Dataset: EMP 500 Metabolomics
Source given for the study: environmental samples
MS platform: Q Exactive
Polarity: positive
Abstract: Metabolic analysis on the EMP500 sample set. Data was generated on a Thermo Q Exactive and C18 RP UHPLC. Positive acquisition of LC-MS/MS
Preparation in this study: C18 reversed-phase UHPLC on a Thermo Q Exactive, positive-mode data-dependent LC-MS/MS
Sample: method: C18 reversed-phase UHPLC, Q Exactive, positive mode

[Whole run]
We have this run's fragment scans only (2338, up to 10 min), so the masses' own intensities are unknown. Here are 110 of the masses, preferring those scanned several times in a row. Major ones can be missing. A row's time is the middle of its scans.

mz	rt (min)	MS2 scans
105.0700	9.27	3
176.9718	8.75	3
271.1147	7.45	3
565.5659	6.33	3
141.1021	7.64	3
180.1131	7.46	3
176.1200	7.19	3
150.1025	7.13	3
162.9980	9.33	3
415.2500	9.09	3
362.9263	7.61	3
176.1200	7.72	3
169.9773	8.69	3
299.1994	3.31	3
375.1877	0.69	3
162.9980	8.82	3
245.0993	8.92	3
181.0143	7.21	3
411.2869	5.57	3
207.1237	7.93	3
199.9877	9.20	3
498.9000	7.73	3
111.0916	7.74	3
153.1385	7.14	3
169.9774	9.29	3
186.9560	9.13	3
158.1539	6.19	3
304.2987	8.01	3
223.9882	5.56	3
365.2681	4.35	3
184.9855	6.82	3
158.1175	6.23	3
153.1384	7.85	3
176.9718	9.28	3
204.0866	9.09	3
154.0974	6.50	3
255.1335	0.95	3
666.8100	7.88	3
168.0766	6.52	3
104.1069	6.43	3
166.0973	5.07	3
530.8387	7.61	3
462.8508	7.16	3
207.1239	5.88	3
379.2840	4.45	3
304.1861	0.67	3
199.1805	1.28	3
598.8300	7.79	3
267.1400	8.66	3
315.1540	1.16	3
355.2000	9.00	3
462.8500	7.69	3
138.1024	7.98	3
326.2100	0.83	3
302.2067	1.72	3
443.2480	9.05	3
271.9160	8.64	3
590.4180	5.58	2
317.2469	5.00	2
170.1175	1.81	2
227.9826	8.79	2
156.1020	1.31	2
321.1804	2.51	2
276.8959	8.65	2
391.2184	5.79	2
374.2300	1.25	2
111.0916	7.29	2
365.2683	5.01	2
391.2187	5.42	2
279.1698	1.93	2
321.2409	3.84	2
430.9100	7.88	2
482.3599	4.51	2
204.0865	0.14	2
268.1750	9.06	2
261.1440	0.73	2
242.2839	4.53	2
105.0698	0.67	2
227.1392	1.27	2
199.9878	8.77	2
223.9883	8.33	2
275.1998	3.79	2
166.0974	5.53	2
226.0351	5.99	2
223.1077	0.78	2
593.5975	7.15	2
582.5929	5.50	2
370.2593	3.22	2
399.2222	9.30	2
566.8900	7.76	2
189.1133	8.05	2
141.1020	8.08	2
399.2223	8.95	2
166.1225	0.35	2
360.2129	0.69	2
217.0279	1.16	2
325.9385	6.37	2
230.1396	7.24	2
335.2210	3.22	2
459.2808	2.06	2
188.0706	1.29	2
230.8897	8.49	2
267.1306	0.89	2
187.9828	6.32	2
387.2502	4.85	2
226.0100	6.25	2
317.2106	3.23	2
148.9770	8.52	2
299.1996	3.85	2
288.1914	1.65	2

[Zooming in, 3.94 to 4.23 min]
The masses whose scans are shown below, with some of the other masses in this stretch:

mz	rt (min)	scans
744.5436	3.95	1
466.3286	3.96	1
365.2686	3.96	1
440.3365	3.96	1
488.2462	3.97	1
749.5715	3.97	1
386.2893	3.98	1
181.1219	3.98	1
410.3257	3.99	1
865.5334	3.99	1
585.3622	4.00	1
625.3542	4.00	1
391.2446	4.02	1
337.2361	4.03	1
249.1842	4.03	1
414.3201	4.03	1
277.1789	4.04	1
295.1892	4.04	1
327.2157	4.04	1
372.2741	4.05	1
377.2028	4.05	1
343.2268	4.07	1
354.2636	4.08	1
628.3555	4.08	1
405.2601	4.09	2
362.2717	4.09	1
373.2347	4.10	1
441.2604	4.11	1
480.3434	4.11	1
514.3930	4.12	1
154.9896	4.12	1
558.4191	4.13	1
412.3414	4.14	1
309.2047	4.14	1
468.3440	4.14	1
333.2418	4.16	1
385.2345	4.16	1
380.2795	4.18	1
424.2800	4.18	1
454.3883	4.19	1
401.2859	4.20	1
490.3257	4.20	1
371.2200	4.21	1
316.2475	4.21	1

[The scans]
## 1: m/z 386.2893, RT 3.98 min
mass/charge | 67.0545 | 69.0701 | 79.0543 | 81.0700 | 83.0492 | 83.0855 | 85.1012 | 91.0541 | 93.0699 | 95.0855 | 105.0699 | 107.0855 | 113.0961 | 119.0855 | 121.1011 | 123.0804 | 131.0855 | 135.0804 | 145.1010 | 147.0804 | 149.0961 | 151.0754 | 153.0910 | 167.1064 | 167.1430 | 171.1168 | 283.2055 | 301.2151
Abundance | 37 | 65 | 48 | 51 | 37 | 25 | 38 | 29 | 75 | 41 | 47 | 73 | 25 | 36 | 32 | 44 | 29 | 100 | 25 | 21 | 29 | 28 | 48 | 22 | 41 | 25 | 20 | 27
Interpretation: Likely formula C21H36O5 ([M+NH4]+, ion C21H40NO5+).
Peak formulas, by exact mass: 67.0545 C5H7+; 69.0701 C5H9+; 79.0543 C6H7+; 81.0700 C6H9+; 83.0492 C5H7O+; 83.0855 C6H11+; 85.1012 C6H13+; 91.0541 C7H7+; 93.0699 C7H9+; 95.0855 C7H11+; 105.0699 C8H9+; 107.0855 C8H11+; 113.0961 C7H13O+; 119.0855 C9H11+; 121.1011 C9H13+; 123.0804 C8H11O+; 131.0855 C10H11+; 135.0804 C9H11O+; 145.1010 C11H13+; 147.0804 C10H11O+; 149.0961 C10H13O+; 151.0754 C9H11O2+; 153.0910 C9H13O2+; 167.1064 C10H15O2+; 167.1430 C11H19O+; 171.1168 C13H15+; 283.2055 C20H27O+; 301.2151 C20H29O2+

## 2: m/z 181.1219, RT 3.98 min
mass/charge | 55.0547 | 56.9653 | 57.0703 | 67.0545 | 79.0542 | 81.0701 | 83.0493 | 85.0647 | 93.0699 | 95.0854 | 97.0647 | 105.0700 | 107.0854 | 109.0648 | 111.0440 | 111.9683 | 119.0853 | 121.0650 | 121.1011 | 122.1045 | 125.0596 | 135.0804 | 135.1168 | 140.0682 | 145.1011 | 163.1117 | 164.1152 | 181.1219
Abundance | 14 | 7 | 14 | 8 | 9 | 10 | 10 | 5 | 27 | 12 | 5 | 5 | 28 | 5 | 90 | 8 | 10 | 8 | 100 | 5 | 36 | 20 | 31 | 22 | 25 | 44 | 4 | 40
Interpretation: Composition C11H17O2+; not identified further.
Peak formulas, by exact mass: 55.0547 C4H7+; 57.0703 C4H9+; 67.0545 C5H7+; 79.0542 C6H7+; 81.0701 C6H9+; 83.0493 C5H7O+ loss of C6H10O; 85.0647 C5H9O+ loss of C6H8O; 93.0699 C7H9+ loss of C4H8O2; 95.0854 C7H11+ loss of C4H6O2; 97.0647 C6H9O+ loss of C5H8O; 105.0700 C8H9+ loss of C3H8O2; 107.0854 C8H11+ loss of C3H6O2; 109.0648 C7H9O+ loss of C4H8O; 111.0440 C6H7O2+ loss of C5H10; 119.0853 C9H11+ loss of C2H6O2; 121.0650 C8H9O+ loss of C3H8O; 121.1011 C9H13+ loss of C2H4O2; 125.0596 C7H9O2+ loss of C4H8; 135.0804 C9H11O+ loss of C2H6O; 135.1168 C10H15+ loss of CH2O2; 145.1011 C11H13+ loss of 2 H2O; 163.1117 C11H15O+ loss of H2O; 181.1219 C11H17O2+ precursor

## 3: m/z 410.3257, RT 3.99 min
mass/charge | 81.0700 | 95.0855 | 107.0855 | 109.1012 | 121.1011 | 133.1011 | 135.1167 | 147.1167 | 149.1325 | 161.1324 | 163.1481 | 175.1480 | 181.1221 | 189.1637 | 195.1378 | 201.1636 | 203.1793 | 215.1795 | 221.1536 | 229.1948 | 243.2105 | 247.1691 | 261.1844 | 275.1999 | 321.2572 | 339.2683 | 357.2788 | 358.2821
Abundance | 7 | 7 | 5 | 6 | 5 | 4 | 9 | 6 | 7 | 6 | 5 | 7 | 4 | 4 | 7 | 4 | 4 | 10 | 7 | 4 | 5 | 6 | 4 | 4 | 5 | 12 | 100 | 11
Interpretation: [M+NH4]+ of C24H40O4: ChenoDeoxyCholic acid, CC(CCC(=O)O)C1CCC2C3C(O)CC4CC(O)CCC4(C)C3CCC12C, or an isomer much like it.
Peak formulas, by exact mass: 81.0700 C6H9+; 95.0855 C7H11+; 107.0855 C8H11+; 109.1012 C8H13+; 121.1011 C9H13+; 133.1011 C10H13+; 135.1167 C10H15+; 147.1167 C11H15+; 149.1325 C11H17+; 161.1324 C12H17+; 163.1481 C12H19+; 175.1480 C13H19+; 189.1637 C14H21+; 195.1378 C12H19O2+; 215.1795 C16H23+; 221.1536 C14H21O2+; 321.2572 C24H33+; 339.2683 C24H35O+; 357.2788 C24H37O2+ loss of 2 H2O + NH3

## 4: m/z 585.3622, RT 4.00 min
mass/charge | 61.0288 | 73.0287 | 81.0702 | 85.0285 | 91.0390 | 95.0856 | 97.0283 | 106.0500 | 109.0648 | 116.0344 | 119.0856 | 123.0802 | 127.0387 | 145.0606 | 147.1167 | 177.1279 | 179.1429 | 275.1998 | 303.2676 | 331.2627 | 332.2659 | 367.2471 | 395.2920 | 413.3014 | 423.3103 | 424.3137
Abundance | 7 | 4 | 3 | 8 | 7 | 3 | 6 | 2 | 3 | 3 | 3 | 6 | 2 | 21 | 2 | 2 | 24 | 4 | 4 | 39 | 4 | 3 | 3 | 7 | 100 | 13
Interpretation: Composition C31H53O10+; not identified further.
Peak formulas, by exact mass: 61.0288 C2H5O2+; 73.0287 C3H5O2+; 85.0285 C4H5O2+; 91.0390 C3H7O3+; 97.0283 C5H5O2+; 123.0802 C8H11O+; 179.1429 C12H19O+; 303.2676 C21H35O+; 331.2627 C22H35O2+; 423.3103 C25H43O5+

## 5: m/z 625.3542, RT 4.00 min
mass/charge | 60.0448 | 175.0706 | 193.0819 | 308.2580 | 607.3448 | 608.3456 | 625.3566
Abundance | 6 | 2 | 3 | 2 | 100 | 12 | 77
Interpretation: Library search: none. Tentative formulas, best first: C28H53N2O13+, score 0.42. Mass differences fit H2O to 607.3448. Small ions: 60.0448 C2H6NO+.

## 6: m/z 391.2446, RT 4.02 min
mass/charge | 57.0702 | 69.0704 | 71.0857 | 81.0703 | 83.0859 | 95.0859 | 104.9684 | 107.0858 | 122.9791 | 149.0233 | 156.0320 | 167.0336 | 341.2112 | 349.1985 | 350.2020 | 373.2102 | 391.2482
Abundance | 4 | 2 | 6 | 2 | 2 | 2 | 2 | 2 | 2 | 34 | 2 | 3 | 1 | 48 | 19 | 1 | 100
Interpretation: Appears at about the same time as scan 1, and together they fit one molecule, C21H36O5, as [M+NH4]+ there and [M+Na]+ here. Without that clue: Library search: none. Formula: undetermined. Mass differences fit C3H6 to 349.1985. Small ions: 71.0857 C5H11+, 57.0702 C4H9+.

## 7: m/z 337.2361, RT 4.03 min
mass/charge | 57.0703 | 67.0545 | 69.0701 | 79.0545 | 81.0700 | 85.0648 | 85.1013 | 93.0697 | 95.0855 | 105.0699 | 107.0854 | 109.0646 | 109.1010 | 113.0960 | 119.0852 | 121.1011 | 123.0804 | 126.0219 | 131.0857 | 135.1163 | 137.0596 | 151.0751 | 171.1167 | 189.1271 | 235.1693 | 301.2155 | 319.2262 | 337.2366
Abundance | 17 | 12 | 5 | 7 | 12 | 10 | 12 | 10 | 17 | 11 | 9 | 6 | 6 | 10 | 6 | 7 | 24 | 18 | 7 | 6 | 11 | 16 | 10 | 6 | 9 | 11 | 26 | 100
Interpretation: Composition C20H33O4+; not identified further.
Peak formulas, by exact mass: 57.0703 C4H9+; 67.0545 C5H7+; 69.0701 C5H9+; 79.0545 C6H7+; 81.0700 C6H9+; 85.0648 C5H9O+; 85.1013 C6H13+; 93.0697 C7H9+; 95.0855 C7H11+; 105.0699 C8H9+; 107.0854 C8H11+; 109.0646 C7H9O+; 109.1010 C8H13+; 113.0960 C7H13O+; 119.0852 C9H11+; 121.1011 C9H13+; 123.0804 C8H11O+; 131.0857 C10H11+; 135.1163 C10H15+; 137.0596 C8H9O2+; 151.0751 C9H11O2+; 171.1167 C13H15+; 189.1271 C13H17O+; 235.1693 C15H23O2+; 301.2155 C20H29O2+ loss of 2 H2O; 319.2262 C20H31O3+ loss of H2O; 337.2366 C20H33O4+ precursor
Ranked candidates for C20H32O4 [M+H]+: 6-[2-oxo-5-(3-oxonon-1-enyl)cyclopentyl]hexanoic acid, CCCCCCC(=O)C=CC1CCC(=O)C1CCCCCC(=O)O (0.07); Bicyclo Prostaglandin E1, CCCCC1C(=O)CCC2C(CCCCCCC(=O)O)C(=O)CC12 (0.06); 8-[2-oxo-5-[(E)-3-oxohept-1-enyl]cyclopentyl]octanoic acid, CCCCC(=O)C=CC1CCC(=O)C1CCCCCCCC(=O)O (0.06); other (0.81)

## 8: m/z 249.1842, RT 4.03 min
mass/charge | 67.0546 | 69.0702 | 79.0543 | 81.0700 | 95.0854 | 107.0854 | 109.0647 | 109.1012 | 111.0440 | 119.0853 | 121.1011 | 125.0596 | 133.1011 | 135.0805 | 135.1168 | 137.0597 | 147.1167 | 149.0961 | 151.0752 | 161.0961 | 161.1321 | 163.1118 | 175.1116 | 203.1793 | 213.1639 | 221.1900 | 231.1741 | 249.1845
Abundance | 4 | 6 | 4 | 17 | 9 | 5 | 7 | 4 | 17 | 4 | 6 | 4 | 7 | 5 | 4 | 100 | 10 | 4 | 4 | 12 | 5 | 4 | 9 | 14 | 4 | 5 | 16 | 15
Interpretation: Composition C16H25O2+; not identified further.
Peak formulas, by exact mass: 69.0702 C5H9+; 81.0700 C6H9+; 95.0854 C7H11+; 107.0854 C8H11+; 109.0647 C7H9O+; 109.1012 C8H13+; 111.0440 C6H7O2+; 121.1011 C9H13+; 133.1011 C10H13+; 135.0805 C9H11O+; 135.1168 C10H15+; 137.0597 C8H9O2+; 147.1167 C11H15+; 149.0961 C10H13O+; 151.0752 C9H11O2+ loss of C7H14; 161.0961 C11H13O+ loss of C5H12O; 161.1321 C12H17+ loss of C4H8O2; 163.1118 C11H15O+ loss of C5H10O; 175.1116 C12H15O+ loss of C4H10O; 203.1793 C15H23+ loss of CH2O2; 213.1639 C16H21+ loss of 2 H2O; 221.1900 C15H25O+ loss of CO; 231.1741 C16H23O+ loss of H2O; 249.1845 C16H25O2+ precursor

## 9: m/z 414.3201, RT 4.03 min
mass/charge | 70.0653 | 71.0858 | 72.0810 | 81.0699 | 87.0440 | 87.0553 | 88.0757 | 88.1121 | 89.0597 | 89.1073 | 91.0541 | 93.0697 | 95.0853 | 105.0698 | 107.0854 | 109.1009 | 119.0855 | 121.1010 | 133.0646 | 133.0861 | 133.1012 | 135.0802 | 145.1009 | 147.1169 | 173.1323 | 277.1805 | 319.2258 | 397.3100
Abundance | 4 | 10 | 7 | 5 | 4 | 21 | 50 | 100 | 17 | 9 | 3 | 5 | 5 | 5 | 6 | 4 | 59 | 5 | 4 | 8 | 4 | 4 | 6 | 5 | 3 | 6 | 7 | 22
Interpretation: Tentative composition C23H44NO5+.
Peak formulas, by exact mass: 70.0653 C4H8N+; 71.0858 C5H11+; 72.0810 C4H10N+; 81.0699 C6H9+; 87.0440 C4H7O2+; 88.0757 C4H10NO+; 88.1121 C5H14N+; 93.0697 C7H9+; 95.0853 C7H11+; 105.0698 C8H9+; 107.0854 C8H11+; 109.1009 C8H13+; 119.0855 C9H11+; 121.1010 C9H13+; 133.0646 C9H9O+; 133.1012 C10H13+; 145.1009 C11H13+; 147.1169 C11H15+; 319.2258 C20H31O3+
Ranked candidates for C23H40O5 [M+NH4]+: Pimilprost, CCCCC(C)CC(O)C=CC1C(O)CC2CC(CCOCC(=O)OC)CC21 (0.21); other (0.79)

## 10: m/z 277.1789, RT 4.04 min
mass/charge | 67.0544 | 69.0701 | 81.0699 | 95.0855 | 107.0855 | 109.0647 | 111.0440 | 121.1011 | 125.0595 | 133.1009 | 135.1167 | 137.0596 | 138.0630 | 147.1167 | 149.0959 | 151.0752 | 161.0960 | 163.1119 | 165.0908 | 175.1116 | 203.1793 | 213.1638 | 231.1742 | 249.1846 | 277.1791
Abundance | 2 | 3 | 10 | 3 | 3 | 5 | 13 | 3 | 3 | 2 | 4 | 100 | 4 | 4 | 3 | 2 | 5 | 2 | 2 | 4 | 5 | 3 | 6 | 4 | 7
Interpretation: Composition C17H25O3+; not identified further.
Peak formulas, by exact mass: 81.0699 C6H9+; 109.0647 C7H9O+; 111.0440 C6H7O2+; 137.0596 C8H9O2+; 161.0960 C11H13O+; 175.1116 C12H15O+; 203.1793 C15H23+ loss of C2H2O3; 231.1742 C16H23O+ loss of CH2O2; 277.1791 C17H25O3+ precursor

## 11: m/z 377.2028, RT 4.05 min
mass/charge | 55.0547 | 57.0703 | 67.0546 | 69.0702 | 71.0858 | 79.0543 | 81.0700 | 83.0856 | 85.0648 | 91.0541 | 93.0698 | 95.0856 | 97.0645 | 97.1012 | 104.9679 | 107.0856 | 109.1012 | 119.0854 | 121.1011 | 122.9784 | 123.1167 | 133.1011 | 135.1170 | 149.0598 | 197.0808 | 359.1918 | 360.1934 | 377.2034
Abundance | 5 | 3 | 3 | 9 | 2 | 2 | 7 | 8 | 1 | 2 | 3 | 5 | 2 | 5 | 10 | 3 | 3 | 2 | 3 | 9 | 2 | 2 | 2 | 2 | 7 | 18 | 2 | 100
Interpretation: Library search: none. Formula: undetermined. Mass differences fit H2O to 359.1918. Small ions: 135.1170 C10H15+, 133.1011 C10H13+, 123.1167 C9H15+, 121.1011 C9H13+, 119.0854 C9H11+, 109.1012 C8H13+, 107.0856 C8H11+, 97.1012 C7H13+, 95.0856 C7H11+, 93.0698 C7H9+, 91.0541 C7H7+, 85.0648 C5H9O+, 83.0856 C6H11+, 81.0700 C6H9+, 79.0543 C6H7+, 71.0858 C5H11+, 69.0702 C5H9+, 67.0546 C5H7+, 57.0703 C4H9+, 55.0547 C4H7+.

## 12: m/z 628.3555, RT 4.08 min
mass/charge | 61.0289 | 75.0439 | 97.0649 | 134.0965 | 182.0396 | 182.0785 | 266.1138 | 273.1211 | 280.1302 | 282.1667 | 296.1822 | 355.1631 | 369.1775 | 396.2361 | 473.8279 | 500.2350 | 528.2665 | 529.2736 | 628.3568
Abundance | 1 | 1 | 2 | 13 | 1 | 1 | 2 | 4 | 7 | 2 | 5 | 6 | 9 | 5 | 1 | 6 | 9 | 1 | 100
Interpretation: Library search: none. Formula: undetermined. Small ions: 134.0965 C9H12N+, 97.0649 C6H9O+, 75.0439 C3H7O2+, 61.0289 C2H5O2+.

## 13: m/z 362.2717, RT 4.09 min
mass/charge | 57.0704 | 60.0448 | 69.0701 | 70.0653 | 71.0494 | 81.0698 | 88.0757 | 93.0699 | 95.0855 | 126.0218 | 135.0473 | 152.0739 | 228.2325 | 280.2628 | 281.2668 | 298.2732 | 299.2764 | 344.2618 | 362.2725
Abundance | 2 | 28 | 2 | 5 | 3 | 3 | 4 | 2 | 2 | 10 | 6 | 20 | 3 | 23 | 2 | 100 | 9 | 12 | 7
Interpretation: Likely formula C19H39NO3S ([M+H]+, ion C19H40NO3S+).
Peak formulas, by exact mass: 60.0448 C2H6NO+; 70.0653 C4H8N+; 126.0218 C2H8NO3S+; 135.0473 C5H11O2S+; 152.0739 C5H14NO2S+; 280.2628 C18H34NO+; 298.2732 C18H36NO2+ loss of CH4OS; 344.2618 C19H38NO2S+ loss of H2O; 362.2725 C19H40NO3S+ precursor
Ranked candidates for C19H39NO3S [M+H]+: CCCCCCCCCCCCCC(=O)NC(CO)CCS(C)=O (in silico) (0.19); other (0.81)

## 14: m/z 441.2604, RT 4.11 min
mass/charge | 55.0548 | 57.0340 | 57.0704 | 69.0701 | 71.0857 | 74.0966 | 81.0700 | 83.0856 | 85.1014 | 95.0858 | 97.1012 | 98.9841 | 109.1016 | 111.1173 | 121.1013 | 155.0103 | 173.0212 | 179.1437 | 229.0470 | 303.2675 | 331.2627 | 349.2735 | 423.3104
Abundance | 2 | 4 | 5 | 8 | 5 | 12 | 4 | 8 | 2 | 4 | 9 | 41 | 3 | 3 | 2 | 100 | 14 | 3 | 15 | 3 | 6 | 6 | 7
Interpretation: A weak lead: LPG O-14:1, C20H41O8P, [M+H]+.
Peak formulas, by exact mass: 57.0340 C3H5O+; 57.0704 C4H9+; 69.0701 C5H9+; 71.0857 C5H11+; 81.0700 C6H9+; 83.0856 C6H11+; 97.1012 C7H13+; 98.9841 H4O4P+; 155.0103 C3H8O5P+; 173.0212 C3H10O6P+; 229.0470 C6H14O7P+

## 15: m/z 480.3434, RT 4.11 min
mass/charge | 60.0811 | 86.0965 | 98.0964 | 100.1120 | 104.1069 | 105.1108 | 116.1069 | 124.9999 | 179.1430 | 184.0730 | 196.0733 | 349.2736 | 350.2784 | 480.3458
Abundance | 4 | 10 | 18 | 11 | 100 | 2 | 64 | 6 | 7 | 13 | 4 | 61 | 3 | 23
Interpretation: Likely the lipid LPC O-16:1 (C24H50NO6P, [M+H]+).
Peak formulas, by exact mass: 60.0811 C3H10N+; 86.0965 C5H12N+; 98.0964 C6H12N+; 100.1120 C6H14N+; 104.1069 C5H14NO+; 116.1069 C6H14NO+; 124.9999 C2H6O4P+; 179.1430 C12H19O+; 184.0730 C5H15NO4P+; 349.2736 C22H37O3+; 480.3458 C24H51NO6P+ precursor

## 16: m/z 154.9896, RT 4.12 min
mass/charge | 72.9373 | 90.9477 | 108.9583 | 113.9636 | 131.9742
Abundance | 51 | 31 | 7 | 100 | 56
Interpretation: Likely inorganic or metal-containing ion.

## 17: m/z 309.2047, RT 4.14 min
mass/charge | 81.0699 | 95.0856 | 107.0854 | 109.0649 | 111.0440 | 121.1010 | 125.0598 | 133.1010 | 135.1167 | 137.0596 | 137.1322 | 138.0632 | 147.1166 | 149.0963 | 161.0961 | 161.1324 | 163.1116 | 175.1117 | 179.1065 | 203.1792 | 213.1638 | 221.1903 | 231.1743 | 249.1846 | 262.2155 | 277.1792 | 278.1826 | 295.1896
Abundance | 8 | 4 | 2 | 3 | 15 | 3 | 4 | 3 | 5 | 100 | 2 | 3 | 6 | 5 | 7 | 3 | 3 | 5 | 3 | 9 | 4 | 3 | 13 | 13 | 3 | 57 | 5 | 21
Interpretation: Likely formula C18H28O4 ([M+H]+, ion C18H29O4+).
Peak formulas, by exact mass: 81.0699 C6H9+; 111.0440 C6H7O2+; 125.0598 C7H9O2+; 135.1167 C10H15+; 137.0596 C8H9O2+; 147.1166 C11H15+; 149.0963 C10H13O+; 161.0961 C11H13O+; 175.1117 C12H15O+; 203.1792 C15H23+; 231.1743 C16H23O+ loss of C2H6O3; 249.1846 C16H25O2+ loss of C2H4O2; 277.1792 C17H25O3+ loss of CH4O; 295.1896 C17H27O4+ loss of CH2

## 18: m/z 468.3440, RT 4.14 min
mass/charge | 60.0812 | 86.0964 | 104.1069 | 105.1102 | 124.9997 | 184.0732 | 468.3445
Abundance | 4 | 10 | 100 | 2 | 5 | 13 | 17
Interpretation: Likely the lipid LPC O-15:0 (C23H50NO6P, [M+H]+).
Peak formulas, by exact mass: 86.0964 C5H12N+; 104.1069 C5H14NO+; 124.9997 C2H6O4P+; 184.0732 C5H15NO4P+; 468.3445 C23H51NO6P+ precursor

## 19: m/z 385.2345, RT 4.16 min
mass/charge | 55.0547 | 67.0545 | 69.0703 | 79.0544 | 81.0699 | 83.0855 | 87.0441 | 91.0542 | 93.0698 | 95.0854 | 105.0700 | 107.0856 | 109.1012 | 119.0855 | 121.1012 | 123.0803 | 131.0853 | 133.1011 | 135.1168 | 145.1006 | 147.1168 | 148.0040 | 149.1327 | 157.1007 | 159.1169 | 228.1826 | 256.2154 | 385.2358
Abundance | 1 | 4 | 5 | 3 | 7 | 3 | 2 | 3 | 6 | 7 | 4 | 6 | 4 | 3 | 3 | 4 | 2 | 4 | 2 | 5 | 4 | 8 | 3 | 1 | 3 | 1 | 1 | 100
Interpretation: Tentative composition C22H34NaO4+.
Peak formulas, by exact mass: 55.0547 C4H7+; 67.0545 C5H7+; 69.0703 C5H9+; 79.0544 C6H7+; 81.0699 C6H9+; 83.0855 C6H11+; 87.0441 C4H7O2+; 91.0542 C7H7+; 93.0698 C7H9+; 95.0854 C7H11+; 105.0700 C8H9+; 107.0856 C8H11+; 109.1012 C8H13+; 119.0855 C9H11+; 121.1012 C9H13+; 123.0803 C8H11O+; 131.0853 C10H11+; 133.1011 C10H13+; 135.1168 C10H15+; 145.1006 C11H13+; 147.1168 C11H15+; 149.1327 C11H17+; 157.1007 C12H13+; 159.1169 C12H15+; 385.2358 C22H34NaO4+ precursor

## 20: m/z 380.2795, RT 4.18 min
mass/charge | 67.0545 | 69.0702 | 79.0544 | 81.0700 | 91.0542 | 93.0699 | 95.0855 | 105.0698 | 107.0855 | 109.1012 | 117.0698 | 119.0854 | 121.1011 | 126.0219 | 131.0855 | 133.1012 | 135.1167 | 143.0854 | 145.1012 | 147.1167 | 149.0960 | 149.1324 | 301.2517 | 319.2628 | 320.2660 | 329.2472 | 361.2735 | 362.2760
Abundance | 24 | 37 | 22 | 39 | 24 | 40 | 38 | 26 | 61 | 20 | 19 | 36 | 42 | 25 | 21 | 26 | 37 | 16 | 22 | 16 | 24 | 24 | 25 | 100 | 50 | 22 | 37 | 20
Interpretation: A weak lead: FA 22:5;O2, C22H34O4, [M+NH4]+.
Peak formulas, by exact mass: 67.0545 C5H7+; 69.0702 C5H9+; 79.0544 C6H7+; 81.0700 C6H9+; 91.0542 C7H7+; 93.0699 C7H9+; 95.0855 C7H11+; 105.0698 C8H9+; 107.0855 C8H11+; 109.1012 C8H13+; 117.0698 C9H9+; 119.0854 C9H11+; 121.1011 C9H13+; 131.0855 C10H11+; 133.1012 C10H13+; 135.1167 C10H15+; 143.0854 C11H11+; 145.1012 C11H13+; 147.1167 C11H15+; 149.0960 C10H13O+; 149.1324 C11H17+; 301.2517 C21H33O+ loss of CH5NO3; 319.2628 C21H35O2+ loss of CH3NO2

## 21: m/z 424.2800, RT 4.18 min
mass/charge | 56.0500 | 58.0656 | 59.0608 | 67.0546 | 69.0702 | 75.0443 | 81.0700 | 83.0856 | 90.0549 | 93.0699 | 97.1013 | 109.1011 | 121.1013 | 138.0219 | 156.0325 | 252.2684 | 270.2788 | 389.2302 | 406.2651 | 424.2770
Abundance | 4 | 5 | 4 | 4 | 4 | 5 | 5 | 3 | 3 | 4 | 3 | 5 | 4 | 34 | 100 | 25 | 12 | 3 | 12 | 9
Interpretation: A weak lead: LPE O-15:1, C20H42NO6P, [M+H]+. This scan alone may not settle the call.
Peak formulas, by exact mass: 58.0656 C3H8N+; 67.0546 C5H7+; 69.0702 C5H9+; 75.0443 C3H7O2+; 81.0700 C6H9+; 109.1011 C8H13+; 252.2684 C17H34N+; 270.2788 C17H36NO+

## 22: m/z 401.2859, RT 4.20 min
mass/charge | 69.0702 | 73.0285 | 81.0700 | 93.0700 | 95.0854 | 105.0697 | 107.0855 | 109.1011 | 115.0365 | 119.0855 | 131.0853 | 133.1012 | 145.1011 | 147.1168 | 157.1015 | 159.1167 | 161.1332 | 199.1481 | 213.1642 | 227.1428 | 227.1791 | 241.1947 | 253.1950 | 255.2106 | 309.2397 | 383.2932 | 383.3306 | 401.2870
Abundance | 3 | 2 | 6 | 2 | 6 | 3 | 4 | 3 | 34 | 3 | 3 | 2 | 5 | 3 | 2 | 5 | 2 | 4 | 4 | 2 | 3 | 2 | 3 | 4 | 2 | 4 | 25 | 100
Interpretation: Tentative composition C20H42NaO6+. Another ion of the same compound would help confirm this.
Peak formulas, by exact mass: 69.0702 C5H9+; 73.0285 C3H5O2+; 81.0700 C6H9+; 93.0700 C7H9+; 95.0854 C7H11+; 105.0697 C8H9+; 107.0855 C8H11+; 109.1011 C8H13+; 115.0365 C3H8NaO3+; 119.0855 C9H11+; 131.0853 C10H11+; 133.1012 C10H13+; 145.1011 C11H13+; 147.1168 C11H15+; 157.1015 C12H13+; 159.1167 C12H15+; 161.1332 C12H17+; 199.1481 C15H19+; 213.1642 C16H21+; 309.2397 C17H34NaO3+ loss of C3H8O3; 401.2870 C20H42NaO6+ precursor

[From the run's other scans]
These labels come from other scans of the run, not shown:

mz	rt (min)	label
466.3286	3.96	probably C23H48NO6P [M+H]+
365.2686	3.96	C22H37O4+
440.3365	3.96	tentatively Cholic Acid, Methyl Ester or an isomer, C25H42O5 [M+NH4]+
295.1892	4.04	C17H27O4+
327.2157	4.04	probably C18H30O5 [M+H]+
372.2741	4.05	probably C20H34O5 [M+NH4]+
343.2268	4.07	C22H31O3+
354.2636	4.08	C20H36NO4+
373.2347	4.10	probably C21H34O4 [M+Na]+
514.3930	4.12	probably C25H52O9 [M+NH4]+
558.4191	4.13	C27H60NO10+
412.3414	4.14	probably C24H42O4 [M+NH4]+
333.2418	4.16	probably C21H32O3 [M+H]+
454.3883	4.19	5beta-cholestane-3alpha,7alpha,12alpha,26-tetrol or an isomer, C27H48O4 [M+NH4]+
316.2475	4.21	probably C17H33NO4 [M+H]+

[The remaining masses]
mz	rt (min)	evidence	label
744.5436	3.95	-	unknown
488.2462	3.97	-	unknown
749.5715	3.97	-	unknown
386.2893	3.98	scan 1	probably C21H36O5 [M+NH4]+
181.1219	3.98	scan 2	C11H17O2+
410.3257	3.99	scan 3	ChenoDeoxyCholic acid or an isomer, C24H40O4 [M+NH4]+
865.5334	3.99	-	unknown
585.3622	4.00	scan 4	C31H53O10+
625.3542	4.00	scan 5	unknown
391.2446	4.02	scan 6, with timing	probably [M+Na]+ of the molecule that gives 386.2893 (C21H36O5)
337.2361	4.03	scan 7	C20H33O4+
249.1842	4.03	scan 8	C16H25O2+
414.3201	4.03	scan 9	tentatively C23H44NO5+
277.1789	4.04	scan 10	C17H25O3+
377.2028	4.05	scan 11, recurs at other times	unknown (perhaps background, or a peak's tail)
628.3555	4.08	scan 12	unknown
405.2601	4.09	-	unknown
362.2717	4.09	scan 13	probably C19H39NO3S [M+H]+
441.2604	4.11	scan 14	tentatively LPG O-14:1, C20H41O8P [M+H]+
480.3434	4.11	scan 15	likely LPC O-16:1, C24H50NO6P [M+H]+
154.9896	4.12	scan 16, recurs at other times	probably an inorganic or metal-containing ion (perhaps background, or a peak's tail)
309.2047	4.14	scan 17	probably C18H28O4 [M+H]+
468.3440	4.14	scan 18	likely LPC O-15:0, C23H50NO6P [M+H]+
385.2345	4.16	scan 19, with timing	probably [M+Na]+ of the molecule that gives 380.2795 (tentatively FA 22:5;O2)
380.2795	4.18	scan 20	tentatively FA 22:5;O2, C22H34O4 [M+NH4]+
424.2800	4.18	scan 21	tentatively LPE O-15:1, C20H42NO6P [M+H]+
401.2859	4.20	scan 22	tentatively C20H42NaO6+
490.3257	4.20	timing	probably [M+Na]+ of the molecule that gives 468.3440 (likely LPC O-15:0)
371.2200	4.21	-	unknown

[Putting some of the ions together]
- At 3.98 min, 2 masses probably come from one molecule, C21H36O5: 386.2893 [M+NH4]+ and 391.2446 [M+Na]+.
- At 4.14 min, 2 masses probably come from one molecule, likely LPC O-15:0 (C23H50NO6P): 468.3440 [M+H]+ and 490.3257 [M+Na]+.
- At 4.18 min, 2 masses probably come from one molecule, tentatively FA 22:5;O2 (C22H34O4): 380.2795 [M+NH4]+ and 385.2345 [M+Na]+.